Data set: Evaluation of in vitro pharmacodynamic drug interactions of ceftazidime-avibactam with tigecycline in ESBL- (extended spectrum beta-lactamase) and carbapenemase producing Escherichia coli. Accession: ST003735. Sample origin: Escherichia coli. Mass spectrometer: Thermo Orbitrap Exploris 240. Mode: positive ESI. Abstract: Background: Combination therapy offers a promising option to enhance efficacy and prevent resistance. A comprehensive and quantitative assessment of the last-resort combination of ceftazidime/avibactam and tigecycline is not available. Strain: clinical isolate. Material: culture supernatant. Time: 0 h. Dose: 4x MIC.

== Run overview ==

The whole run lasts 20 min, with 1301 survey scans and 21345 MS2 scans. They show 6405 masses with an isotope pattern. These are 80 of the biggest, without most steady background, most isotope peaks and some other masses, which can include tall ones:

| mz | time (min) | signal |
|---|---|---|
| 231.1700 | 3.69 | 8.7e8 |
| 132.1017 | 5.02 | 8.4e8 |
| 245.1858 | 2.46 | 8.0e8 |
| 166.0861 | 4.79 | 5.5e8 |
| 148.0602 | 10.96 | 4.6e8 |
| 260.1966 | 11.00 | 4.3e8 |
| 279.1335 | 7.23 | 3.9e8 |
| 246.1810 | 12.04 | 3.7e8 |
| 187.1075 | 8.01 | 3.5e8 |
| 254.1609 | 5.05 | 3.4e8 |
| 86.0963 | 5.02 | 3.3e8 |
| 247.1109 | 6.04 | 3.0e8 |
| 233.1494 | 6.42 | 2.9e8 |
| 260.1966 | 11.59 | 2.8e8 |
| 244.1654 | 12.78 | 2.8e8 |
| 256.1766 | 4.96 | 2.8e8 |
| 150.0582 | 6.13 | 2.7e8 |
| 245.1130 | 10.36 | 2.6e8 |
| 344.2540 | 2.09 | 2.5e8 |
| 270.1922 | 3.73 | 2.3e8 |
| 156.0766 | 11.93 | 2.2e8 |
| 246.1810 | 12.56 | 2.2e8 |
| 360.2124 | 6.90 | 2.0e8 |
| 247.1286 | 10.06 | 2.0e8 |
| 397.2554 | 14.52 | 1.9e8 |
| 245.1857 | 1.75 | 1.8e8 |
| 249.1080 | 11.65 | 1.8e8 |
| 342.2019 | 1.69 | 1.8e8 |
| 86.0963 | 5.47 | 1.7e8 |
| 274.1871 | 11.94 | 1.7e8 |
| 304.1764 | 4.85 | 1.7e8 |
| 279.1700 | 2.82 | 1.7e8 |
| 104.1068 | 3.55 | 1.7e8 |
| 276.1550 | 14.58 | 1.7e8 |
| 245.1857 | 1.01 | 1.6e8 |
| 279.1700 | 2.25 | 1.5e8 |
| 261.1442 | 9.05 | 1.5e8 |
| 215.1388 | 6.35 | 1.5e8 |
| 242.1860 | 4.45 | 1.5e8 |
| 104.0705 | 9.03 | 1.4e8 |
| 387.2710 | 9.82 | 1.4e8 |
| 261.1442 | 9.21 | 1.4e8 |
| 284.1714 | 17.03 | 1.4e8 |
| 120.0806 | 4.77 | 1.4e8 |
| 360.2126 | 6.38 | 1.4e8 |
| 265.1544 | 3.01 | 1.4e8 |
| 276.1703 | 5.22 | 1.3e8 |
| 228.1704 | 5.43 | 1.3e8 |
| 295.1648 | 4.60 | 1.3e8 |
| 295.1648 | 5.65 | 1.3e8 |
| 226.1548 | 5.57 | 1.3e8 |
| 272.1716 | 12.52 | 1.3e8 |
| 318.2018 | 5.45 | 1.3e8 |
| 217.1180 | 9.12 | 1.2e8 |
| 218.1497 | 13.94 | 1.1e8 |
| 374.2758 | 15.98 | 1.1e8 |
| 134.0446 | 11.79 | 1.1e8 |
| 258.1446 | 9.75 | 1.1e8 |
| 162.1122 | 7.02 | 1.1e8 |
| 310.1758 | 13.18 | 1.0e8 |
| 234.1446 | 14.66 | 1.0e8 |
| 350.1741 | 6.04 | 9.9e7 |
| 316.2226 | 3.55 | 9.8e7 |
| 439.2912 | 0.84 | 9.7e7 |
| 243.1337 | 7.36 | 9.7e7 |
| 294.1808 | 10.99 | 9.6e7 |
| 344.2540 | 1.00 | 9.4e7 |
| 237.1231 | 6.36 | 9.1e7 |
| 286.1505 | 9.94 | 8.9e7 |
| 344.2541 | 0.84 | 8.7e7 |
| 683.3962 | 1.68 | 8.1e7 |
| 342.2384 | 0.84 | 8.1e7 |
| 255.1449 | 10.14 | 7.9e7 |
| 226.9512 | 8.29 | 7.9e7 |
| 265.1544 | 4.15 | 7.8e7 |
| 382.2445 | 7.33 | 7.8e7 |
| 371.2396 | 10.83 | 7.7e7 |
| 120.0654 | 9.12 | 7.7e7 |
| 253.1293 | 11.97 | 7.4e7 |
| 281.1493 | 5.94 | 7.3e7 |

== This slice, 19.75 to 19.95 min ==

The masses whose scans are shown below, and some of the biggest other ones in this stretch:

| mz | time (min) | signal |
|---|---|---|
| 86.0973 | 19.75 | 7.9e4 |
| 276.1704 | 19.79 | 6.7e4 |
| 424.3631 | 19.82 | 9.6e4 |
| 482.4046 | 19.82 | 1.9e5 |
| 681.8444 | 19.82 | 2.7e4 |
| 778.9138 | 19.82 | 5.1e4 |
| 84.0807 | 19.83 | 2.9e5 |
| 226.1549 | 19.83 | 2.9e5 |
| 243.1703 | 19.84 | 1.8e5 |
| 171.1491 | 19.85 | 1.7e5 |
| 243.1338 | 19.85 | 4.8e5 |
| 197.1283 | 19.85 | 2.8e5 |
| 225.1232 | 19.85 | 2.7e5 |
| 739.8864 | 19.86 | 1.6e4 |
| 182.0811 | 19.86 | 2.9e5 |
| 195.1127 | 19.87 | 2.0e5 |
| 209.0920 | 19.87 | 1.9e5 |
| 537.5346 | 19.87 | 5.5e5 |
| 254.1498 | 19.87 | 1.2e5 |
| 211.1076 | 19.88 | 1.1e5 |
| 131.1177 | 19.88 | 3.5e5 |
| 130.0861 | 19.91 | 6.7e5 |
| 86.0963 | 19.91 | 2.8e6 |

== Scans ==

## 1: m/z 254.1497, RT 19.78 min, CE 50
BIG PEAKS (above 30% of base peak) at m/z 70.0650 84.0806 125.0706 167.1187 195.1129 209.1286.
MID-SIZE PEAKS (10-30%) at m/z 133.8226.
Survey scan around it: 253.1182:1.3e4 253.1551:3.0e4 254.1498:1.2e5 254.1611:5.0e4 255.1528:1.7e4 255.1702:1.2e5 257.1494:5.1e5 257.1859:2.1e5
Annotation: Ion formula C12H20N3O3+; adduct and structure open. Confidence 0.92.
Annotated peaks: 209.1286 C11H17N2O2+ (loss of CH3NO); 195.1129 C10H15N2O2+ (loss of C2H5NO); 167.1187 C9H15N2O+ (loss of C3H5NO2); 125.0706 C6H9N2O+; 84.0806 C5H10N+; 70.0650 C4H8N+

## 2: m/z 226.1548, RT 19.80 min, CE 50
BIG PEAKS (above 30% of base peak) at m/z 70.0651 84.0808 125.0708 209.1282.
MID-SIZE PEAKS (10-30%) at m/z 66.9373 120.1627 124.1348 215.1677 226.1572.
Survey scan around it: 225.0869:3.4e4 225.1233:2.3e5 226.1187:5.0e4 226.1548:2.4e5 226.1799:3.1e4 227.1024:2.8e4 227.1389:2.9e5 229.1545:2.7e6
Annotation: Ion C11H20N3O2+, likely [M+H]+ of C11H19N3O2; structure open. Confidence 0.80.
Annotated peaks: 226.1572 precursor; 209.1282 C11H17N2O2+ (loss of NH3); 125.0708 C6H9N2O+; 84.0808 C5H10N+; 70.0651 C4H8N+

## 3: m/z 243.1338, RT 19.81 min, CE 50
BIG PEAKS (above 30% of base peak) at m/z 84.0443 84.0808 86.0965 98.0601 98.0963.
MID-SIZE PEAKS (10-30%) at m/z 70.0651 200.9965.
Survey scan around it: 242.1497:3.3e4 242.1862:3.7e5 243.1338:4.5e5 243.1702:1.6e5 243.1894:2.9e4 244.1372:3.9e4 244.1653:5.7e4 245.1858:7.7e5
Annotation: Ion formula C11H19N2O4+; adduct and structure open. Confidence 0.99.
Annotated peaks: 98.0963 C6H12N+; 98.0601 C5H8NO+; 86.0965 C5H12N+; 84.0808 C5H10N+; 84.0443 C4H6NO+; 70.0651 C4H8N+

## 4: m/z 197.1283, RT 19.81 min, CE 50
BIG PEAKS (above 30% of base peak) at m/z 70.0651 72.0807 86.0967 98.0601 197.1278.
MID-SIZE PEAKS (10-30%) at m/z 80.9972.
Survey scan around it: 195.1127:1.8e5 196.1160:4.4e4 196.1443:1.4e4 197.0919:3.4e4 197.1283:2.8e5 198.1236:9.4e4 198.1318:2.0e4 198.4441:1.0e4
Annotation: Ion formula C10H17N2O2+; adduct and structure open. Confidence 1.00.
Annotated peaks: 197.1278 precursor; 98.0601 C5H8NO+ (loss of C5H9NO); 86.0967 C5H12N+; 80.9972 C4HO2+; 72.0807 C4H10N+; 70.0651 C4H8N+

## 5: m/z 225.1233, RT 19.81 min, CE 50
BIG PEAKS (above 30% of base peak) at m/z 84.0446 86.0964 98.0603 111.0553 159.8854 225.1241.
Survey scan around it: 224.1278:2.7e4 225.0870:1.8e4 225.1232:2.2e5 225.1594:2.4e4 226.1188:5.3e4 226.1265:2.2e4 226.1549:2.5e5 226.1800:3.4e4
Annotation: Ion formula C11H17N2O3+; adduct and structure open. Confidence 0.97.
Chance of each structure: 14% Pyroglutamylleucine, CC(C)CC(NC(=O)C1CCC(=O)N1)C(=O)O as [M+H-H2O]+; 4% 5-[2-oxo-3-(5-oxopyrrolidin-2-yl)propyl]pyrrolidin-2-one, O=C(CC1CCC(=O)N1)CC1CCC(=O)N1 as [M+H]+; 82% not listed
Annotated peaks: 225.1241 precursor; 111.0553 C5H7N2O+; 98.0603 C5H8NO+; 86.0964 C5H12N+; 84.0446 C4H6NO+

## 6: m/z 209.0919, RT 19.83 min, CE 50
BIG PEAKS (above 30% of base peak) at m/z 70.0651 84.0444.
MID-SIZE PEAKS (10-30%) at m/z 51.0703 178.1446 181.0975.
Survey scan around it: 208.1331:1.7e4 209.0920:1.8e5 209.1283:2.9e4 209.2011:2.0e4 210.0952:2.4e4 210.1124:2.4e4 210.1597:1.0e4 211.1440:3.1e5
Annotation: Ion formula C10H13N2O3+; adduct and structure open. Confidence 0.99.
Chance of each structure for C10H14N2O4 [M+H-H2O]+: 16% PyroGlu-Pro, O=C1CCC(C(=O)N2CCCC2C(=O)O)N1; 84% not listed
Annotated peaks: 181.0975 C9H13N2O2+ (loss of CO); 84.0444 C4H6NO+; 70.0651 C4H8N+

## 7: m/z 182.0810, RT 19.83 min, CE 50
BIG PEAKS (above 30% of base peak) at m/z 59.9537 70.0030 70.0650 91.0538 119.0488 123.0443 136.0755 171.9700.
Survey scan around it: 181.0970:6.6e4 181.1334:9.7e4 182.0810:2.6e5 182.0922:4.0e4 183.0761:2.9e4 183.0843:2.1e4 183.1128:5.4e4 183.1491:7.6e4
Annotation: Ion C9H12NO3+, likely [M+H]+ of C9H11NO3; structure open. Confidence 0.86.
Chance of each structure for C9H11NO3 [M+H]+: 37% Tyrosine, NC(Cc1ccc(O)cc1)C(=O)O; 4% 3-Hydroxyphenylalanine, NC(Cc1cccc(O)c1)C(=O)O; 59% not listed
Annotated peaks: 136.0755 C8H10NO+ (loss of CH2O2); 123.0443 C7H7O2+ (loss of C2H5NO); 119.0488 C8H7O+ (loss of CH5NO2); 91.0538 C7H7+ (loss of C2H5NO3); 70.0650 C4H8N+

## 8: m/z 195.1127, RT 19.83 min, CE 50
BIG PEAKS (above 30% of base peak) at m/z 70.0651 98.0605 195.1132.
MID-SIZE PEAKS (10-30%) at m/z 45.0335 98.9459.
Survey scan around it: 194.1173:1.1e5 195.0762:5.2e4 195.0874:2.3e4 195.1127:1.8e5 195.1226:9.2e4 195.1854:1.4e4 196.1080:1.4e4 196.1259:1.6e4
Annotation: Ion C10H15N2O2+, likely [M+H]+ of C10H14N2O2; structure open. Confidence 0.91.
Chance of each structure for C10H14N2O2 [M+H]+: 25% O=C1C2CCCN2C(=O)C2CCCN12; 75% not listed
Annotated peaks: 195.1132 precursor; 98.0605 C5H8NO+ (loss of C5H7NO); 70.0651 C4H8N+; 45.0335 C2H5O+

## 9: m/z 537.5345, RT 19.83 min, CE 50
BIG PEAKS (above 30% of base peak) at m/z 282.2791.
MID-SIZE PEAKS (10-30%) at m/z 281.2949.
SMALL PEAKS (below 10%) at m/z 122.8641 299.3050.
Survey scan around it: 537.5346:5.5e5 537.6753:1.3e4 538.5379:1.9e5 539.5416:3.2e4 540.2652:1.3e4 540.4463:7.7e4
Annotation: Ion C34H69N2O2+, likely [M+H]+ of C34H68N2O2; structure open. Confidence 0.99. Class: Fatty Acyls.
Chance of each structure for C34H68N2O2 [M+H]+: 56% N-[2-(hexadecanoylamino)ethyl]hexadecanamide, CCCCCCCCCCCCCCCC(=O)NCCNC(=O)CCCCCCCCCCCCCCC; 4% 2-hexyl-N-[2-(2-hexyldecanoylamino)ethyl]decanamide, CCCCCCCCC(CCCCCC)C(=O)NCCNC(=O)C(CCCCCC)CCCCCCCC; 40% not listed
Annotated peaks: 299.3050 C18H39N2O+; 282.2791 C18H36NO+; 281.2949 C18H37N2+

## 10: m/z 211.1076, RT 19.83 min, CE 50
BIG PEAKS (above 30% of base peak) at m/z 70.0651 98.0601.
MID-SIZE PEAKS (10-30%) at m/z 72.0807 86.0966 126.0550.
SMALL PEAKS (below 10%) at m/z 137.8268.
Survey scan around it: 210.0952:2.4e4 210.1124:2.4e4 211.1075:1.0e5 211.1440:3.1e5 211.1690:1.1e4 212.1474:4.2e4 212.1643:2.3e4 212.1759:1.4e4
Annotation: Ion formula C10H15N2O3+; adduct and structure open. Confidence 0.99.
Annotated peaks: 126.0550 C6H8NO2+ (loss of C4H7NO); 98.0601 C5H8NO+; 86.0966 C5H12N+; 72.0807 C4H10N+; 70.0651 C4H8N+

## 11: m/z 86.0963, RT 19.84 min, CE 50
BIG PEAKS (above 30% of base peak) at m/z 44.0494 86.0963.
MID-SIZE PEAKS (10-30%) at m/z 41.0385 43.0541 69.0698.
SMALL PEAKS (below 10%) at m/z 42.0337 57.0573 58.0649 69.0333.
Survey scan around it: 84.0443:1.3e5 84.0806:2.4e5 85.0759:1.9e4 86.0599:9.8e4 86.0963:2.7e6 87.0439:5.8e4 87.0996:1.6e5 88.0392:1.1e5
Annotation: Ion formula C5H12N+; adduct and structure open. Confidence 1.00.
Annotated peaks: 86.0963 precursor; 69.0698 C5H9+ (loss of NH3); 44.0494 C2H6N+ (loss of C3H6); 43.0541 C3H7+ (loss of C2H5N); 42.0337 C2H4N+ (loss of C3H8); 41.0385 C3H5+ (loss of C2H7N)

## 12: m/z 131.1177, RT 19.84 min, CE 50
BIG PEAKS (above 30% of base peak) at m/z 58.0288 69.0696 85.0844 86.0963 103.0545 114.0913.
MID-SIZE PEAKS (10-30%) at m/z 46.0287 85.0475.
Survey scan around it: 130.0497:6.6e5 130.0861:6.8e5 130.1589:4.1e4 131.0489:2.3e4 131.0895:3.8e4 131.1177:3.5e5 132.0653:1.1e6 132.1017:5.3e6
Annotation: Ion C6H15N2O+, likely [M+H]+ of C6H14N2O; structure open. Confidence 0.97.
Chance of each structure for C6H14N2O [M+H]+: 45% N-(5-aminopentyl)formamide, NCCCCCNC=O; 55% not listed
Annotated peaks: 114.0913 C6H12NO+ (loss of NH3); 86.0963 C5H12N+ (loss of CH3NO); 69.0696 C5H9+ (loss of CH6N2O); 58.0288 C2H4NO+ (loss of C4H11N); 46.0287 CH4NO+ (loss of C5H11N)

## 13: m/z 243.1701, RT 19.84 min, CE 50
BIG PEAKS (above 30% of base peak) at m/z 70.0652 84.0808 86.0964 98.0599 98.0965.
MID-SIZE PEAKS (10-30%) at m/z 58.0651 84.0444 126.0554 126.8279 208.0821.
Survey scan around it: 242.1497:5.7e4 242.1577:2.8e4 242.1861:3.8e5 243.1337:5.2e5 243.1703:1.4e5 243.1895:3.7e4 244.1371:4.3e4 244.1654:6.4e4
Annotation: Ion formula C12H23N2O3+; adduct and structure open. Confidence 0.96.
Annotated peaks: 126.0554 C6H8NO2+; 98.0965 C6H12N+; 98.0599 C5H8NO+; 86.0964 C5H12N+; 84.0808 C5H10N+; 84.0444 C4H6NO+; 70.0652 C4H8N+; 58.0651 C3H8N+

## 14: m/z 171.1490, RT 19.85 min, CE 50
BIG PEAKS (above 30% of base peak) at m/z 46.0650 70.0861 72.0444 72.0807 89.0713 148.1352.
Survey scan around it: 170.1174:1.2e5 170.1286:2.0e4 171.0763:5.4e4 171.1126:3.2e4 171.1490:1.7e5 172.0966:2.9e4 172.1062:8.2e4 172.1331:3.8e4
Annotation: Ion C9H19N2O+, likely [M+H]+ of C9H18N2O; structure open. Confidence 0.92.
Annotated peaks: 89.0713 C3H9N2O+ (loss of C6H10); 72.0807 C4H10N+ (loss of C5H9NO); 72.0444 C3H6NO+ (loss of C6H13N); 46.0650 C2H8N+

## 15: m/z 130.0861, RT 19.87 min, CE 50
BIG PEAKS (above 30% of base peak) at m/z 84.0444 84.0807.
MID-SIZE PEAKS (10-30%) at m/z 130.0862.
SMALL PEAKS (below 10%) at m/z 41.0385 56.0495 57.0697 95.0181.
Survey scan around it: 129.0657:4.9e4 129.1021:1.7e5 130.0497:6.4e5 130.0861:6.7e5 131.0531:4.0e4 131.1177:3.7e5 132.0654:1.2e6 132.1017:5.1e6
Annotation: Ion formula C6H12NO2+; adduct and structure open. Confidence 1.00. Class: Carboxylic acids and derivatives. Possibly formed in the source.
Annotated peaks: 130.0862 precursor; 84.0807 C5H10N+ (loss of CH2O2); 84.0444 C4H6NO+ (loss of C2H6O); 56.0495 C3H6N+ (loss of C3H6O2)

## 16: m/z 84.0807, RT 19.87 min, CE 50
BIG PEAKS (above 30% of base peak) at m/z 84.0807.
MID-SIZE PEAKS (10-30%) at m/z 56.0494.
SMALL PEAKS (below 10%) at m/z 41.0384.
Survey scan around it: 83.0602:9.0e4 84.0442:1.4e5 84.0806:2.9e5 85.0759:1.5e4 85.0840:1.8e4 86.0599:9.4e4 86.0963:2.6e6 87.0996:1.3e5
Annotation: Ion formula C5H10N+; adduct and structure open. Confidence 0.99.
Annotated peaks: 84.0807 precursor; 56.0494 C3H6N+ (loss of C2H4); 41.0384 C3H5+ (loss of C2H5N)

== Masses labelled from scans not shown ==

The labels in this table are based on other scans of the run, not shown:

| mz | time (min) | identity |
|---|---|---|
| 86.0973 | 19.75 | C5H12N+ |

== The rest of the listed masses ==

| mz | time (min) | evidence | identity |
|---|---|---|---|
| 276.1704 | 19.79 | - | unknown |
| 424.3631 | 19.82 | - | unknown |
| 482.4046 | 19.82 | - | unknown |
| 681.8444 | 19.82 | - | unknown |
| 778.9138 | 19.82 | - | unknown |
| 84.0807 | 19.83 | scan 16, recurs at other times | C5H10N+ (perhaps background, or a peak's tail) |
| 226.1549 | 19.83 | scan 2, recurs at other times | probably C11H19N3O2 [M+H]+ (perhaps background, or a peak's tail) |
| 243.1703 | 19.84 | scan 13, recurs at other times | C12H23N2O3+ (perhaps background, or a peak's tail) |
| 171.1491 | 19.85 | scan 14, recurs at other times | probably C9H18N2O [M+H]+ (perhaps background, or a peak's tail) |
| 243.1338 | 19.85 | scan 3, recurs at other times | C11H19N2O4+ (perhaps background, or a peak's tail) |
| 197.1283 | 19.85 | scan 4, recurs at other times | C10H17N2O2+ (perhaps background, or a peak's tail) |
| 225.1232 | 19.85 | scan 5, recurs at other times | C11H17N2O3+ (perhaps background, or a peak's tail) |
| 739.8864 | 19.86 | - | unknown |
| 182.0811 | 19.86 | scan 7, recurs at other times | probably C9H11NO3 [M+H]+ (perhaps background, or a peak's tail) |
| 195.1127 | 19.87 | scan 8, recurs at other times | probably C10H14N2O2 [M+H]+ (perhaps background, or a peak's tail) |
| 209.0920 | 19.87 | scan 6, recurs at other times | C10H13N2O3+ (perhaps background, or a peak's tail) |
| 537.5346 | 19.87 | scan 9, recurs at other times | probably C34H68N2O2 [M+H]+ (perhaps background, or a peak's tail) |
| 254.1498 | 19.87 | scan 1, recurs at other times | C12H20N3O3+ (perhaps background, or a peak's tail) |
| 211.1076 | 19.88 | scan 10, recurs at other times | C10H15N2O3+ (perhaps background, or a peak's tail) |
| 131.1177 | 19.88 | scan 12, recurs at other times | probably C6H14N2O [M+H]+ (perhaps background, or a peak's tail) |
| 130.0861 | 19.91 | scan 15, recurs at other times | C6H12NO2+ (perhaps background, or a peak's tail) |
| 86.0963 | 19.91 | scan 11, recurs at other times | C5H12N+ (perhaps background, or a peak's tail) |